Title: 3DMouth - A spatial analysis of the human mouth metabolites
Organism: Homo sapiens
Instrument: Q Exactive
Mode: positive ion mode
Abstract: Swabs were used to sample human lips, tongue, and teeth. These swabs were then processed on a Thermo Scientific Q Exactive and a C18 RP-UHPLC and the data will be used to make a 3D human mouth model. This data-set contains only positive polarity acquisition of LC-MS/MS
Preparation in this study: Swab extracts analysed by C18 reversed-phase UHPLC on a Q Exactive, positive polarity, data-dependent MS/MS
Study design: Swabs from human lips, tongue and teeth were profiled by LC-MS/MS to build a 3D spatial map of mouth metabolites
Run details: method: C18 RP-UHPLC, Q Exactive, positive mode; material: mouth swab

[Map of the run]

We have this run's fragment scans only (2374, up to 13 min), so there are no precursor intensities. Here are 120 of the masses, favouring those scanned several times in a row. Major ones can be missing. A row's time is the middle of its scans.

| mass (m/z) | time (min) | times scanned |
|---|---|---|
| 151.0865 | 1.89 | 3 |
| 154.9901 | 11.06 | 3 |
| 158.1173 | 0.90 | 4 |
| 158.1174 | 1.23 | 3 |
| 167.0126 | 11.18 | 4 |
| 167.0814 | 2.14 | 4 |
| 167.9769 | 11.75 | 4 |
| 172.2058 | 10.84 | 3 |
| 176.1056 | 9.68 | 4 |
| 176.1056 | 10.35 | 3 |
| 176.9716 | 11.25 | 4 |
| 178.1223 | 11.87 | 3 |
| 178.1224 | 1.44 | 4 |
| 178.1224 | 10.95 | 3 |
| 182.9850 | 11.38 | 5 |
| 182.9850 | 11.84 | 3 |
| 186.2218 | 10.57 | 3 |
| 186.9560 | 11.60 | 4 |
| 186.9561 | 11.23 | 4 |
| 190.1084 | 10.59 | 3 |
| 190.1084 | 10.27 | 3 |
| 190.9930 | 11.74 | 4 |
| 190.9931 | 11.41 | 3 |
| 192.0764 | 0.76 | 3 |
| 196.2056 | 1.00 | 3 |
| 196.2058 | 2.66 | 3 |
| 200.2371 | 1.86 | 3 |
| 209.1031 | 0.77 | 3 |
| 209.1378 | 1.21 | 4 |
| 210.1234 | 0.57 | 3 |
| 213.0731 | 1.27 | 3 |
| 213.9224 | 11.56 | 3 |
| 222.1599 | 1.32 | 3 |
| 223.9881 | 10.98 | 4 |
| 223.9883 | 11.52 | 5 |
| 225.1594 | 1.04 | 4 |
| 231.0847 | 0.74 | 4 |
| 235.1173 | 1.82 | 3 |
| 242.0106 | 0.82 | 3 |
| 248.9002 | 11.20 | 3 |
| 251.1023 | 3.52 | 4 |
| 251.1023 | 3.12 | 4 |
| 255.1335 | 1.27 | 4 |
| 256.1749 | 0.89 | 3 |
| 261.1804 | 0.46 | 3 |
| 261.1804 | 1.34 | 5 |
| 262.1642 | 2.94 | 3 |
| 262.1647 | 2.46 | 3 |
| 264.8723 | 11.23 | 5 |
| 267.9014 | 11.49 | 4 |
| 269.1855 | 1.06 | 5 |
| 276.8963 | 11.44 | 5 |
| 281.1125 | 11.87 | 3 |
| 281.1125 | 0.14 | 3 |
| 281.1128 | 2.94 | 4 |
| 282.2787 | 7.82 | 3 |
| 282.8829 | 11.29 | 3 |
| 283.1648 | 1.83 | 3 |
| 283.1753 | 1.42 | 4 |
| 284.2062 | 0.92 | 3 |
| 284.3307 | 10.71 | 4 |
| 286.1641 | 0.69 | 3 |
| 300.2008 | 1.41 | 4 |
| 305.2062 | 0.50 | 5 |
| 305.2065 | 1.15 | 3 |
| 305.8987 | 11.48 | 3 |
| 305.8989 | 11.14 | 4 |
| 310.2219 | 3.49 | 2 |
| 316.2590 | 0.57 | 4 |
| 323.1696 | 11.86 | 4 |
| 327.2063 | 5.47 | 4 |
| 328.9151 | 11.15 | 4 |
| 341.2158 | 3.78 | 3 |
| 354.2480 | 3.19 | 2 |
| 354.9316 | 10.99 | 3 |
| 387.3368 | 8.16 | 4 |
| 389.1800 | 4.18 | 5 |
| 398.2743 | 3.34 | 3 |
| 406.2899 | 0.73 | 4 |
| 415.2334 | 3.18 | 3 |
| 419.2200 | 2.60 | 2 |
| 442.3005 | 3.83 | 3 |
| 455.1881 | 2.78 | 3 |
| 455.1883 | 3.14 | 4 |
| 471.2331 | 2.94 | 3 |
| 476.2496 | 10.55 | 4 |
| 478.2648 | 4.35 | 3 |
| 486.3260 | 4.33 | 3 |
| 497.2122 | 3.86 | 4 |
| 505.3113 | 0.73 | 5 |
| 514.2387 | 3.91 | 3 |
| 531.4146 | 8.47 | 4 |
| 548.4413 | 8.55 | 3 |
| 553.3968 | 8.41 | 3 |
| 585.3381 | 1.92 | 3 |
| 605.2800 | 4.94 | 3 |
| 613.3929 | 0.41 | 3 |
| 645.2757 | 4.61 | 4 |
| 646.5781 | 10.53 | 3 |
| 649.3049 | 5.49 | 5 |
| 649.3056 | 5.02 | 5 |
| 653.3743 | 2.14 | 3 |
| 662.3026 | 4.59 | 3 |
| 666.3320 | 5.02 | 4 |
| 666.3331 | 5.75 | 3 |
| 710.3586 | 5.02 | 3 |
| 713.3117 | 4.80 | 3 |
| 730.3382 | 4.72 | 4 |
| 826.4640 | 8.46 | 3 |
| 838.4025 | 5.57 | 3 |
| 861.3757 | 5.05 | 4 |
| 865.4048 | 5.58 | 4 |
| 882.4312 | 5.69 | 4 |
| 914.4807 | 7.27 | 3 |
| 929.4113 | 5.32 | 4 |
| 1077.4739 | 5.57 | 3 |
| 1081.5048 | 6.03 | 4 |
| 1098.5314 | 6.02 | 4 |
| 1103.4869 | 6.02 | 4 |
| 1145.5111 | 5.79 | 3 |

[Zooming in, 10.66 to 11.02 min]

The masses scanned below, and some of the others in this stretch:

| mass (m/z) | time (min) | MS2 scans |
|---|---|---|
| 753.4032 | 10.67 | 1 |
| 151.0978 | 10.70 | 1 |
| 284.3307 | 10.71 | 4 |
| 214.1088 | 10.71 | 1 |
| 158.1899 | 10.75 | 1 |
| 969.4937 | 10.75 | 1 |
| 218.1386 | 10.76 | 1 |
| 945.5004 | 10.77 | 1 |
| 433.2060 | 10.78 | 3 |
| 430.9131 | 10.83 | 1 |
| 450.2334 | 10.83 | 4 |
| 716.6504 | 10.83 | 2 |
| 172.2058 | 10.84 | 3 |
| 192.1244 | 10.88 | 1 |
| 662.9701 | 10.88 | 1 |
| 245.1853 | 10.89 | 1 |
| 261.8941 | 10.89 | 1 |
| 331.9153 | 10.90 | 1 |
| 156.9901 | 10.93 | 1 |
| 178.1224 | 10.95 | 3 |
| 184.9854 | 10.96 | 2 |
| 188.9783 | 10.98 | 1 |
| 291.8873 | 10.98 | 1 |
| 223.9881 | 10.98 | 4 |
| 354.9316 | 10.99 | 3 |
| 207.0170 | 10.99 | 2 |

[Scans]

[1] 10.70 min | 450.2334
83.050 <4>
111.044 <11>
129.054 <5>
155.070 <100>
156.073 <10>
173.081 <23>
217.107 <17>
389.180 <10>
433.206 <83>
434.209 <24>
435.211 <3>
[M+NH4]+ of C20H32O10, probably 1,4,7,14,17,20-hexaoxacyclohexacosane-8,13,21,26-tetrone, O=C1CCCCC(=O)OCCOCCOC(=O)CCCCC(=O)OCCOCCO1.
Ranked candidates for C20H32O10 [M+NH4]+: 1,4,7,14,17,20-hexaoxacyclohexacosane-8,13,21,26-tetrone, O=C1CCCCC(=O)OCCOCCOC(=O)CCCCC(=O)OCCOCCO1 0.74; not listed 0.26

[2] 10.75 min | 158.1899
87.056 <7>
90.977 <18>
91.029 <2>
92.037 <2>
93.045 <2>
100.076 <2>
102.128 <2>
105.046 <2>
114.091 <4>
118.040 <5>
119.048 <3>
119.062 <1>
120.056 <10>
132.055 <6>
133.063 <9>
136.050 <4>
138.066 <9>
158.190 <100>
Likely inorganic or metal-containing ion. This scan alone may not settle the call.

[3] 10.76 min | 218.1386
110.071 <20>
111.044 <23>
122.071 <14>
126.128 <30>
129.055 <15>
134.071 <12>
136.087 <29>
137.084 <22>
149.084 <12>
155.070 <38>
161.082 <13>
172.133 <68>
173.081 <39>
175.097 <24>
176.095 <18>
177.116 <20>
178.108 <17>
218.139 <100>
Fragments: 173.081 C8H13O4+, 172.133 C9H18NO2+, 126.128 C8H16N+. Tentative composition C10H20NO4+.

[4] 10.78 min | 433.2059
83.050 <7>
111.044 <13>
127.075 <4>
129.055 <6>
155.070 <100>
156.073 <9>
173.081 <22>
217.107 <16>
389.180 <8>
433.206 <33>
Tentatively 1,4,7,14,17,20-hexaoxacyclohexacosane-8,13,21,26-tetrone, O=C1CCCCC(=O)OCCOCCOC(=O)CCCCC(=O)OCCOCCO1 (C20H32O10, [M+H]+). Likely class: Carboxylic acids and derivatives.
Ranked candidates for C20H32O10 [M+H]+: 1,4,7,14,17,20-hexaoxacyclohexacosane-8,13,21,26-tetrone, O=C1CCCCC(=O)OCCOCCOC(=O)CCCCC(=O)OCCOCCO1 0.67; not listed 0.33

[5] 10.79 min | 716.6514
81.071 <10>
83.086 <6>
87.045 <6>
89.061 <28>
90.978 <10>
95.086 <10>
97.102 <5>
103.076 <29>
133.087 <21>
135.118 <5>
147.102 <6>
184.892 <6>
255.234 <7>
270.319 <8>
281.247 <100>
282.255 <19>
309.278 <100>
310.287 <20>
Low-mass fragments fit 97.102 C7H13+, 89.061 C4H9O2+, 87.045 C4H7O2+, 83.086 C6H11+, 81.071 C6H9+. Often a marker: 89.061 (polyethylene glycol unit); isomers are possible.

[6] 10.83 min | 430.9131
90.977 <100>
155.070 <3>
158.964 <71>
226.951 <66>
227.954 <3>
Likely salt cluster ion.

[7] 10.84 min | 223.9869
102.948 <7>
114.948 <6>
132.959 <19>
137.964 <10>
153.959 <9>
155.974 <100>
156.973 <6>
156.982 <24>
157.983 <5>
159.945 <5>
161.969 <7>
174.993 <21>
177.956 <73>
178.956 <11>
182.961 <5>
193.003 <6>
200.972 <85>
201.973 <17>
Likely inorganic or metal-containing ion.

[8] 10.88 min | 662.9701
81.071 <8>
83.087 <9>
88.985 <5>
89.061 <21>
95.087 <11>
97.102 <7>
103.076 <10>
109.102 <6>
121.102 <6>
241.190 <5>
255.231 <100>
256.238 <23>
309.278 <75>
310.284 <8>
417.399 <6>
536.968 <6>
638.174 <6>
Low-mass fragments fit 97.102 C7H13+, 95.087 C7H11+, 89.061 C4H9O2+, 83.087 C6H11+, 81.071 C6H9+. Often a marker: 89.061 (polyethylene glycol unit); isomers are possible.

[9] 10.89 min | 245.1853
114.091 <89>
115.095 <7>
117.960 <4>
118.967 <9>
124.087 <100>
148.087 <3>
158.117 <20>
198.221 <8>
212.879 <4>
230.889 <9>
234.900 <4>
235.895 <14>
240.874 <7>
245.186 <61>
Tentative formulas, best first: C12H25N2O3+, score 0.29.

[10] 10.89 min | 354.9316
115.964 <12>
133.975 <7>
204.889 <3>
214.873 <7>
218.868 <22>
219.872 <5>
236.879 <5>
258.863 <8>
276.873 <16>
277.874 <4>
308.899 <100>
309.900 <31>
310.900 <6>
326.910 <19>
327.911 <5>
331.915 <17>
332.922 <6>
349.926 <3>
Likely inorganic or metal-containing ion.

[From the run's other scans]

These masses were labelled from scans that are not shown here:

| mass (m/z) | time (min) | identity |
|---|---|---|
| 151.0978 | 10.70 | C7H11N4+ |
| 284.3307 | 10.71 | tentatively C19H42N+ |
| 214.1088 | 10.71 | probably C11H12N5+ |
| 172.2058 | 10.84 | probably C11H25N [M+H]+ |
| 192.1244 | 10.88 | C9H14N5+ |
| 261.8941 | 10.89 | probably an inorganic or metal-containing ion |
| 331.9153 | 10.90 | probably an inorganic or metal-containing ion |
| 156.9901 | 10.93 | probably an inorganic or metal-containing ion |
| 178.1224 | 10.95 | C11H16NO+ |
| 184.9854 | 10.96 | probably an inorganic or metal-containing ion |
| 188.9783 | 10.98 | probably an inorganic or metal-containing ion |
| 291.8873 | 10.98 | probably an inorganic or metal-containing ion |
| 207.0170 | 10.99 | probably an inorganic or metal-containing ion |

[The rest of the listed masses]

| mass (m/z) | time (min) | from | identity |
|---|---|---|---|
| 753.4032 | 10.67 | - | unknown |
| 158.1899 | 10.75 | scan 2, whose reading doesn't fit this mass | unknown |
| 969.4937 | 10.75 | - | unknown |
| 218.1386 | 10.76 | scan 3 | tentatively C10H20NO4+ |
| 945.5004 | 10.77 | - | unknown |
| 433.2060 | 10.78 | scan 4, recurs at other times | tentatively 1,4,7,14,17,20-hexaoxacyclohexacosane-8,13,21,26-tetrone, C20H32O10 [M+H]+, usually a lab contaminant (perhaps background, or a peak's tail) |
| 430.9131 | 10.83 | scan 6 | probably a salt cluster ion |
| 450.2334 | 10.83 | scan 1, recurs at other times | likely 1,4,7,14,17,20-hexaoxacyclohexacosane-8,13,21,26-tetrone, C20H32O10 [M+NH4]+, usually a lab contaminant (perhaps background, or a peak's tail) |
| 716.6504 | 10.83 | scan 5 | unknown |
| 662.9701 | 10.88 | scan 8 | unknown |
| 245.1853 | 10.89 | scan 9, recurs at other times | unknown (perhaps background, or a peak's tail) |
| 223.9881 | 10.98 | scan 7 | probably an inorganic or metal-containing ion |
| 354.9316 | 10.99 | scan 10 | probably an inorganic or metal-containing ion |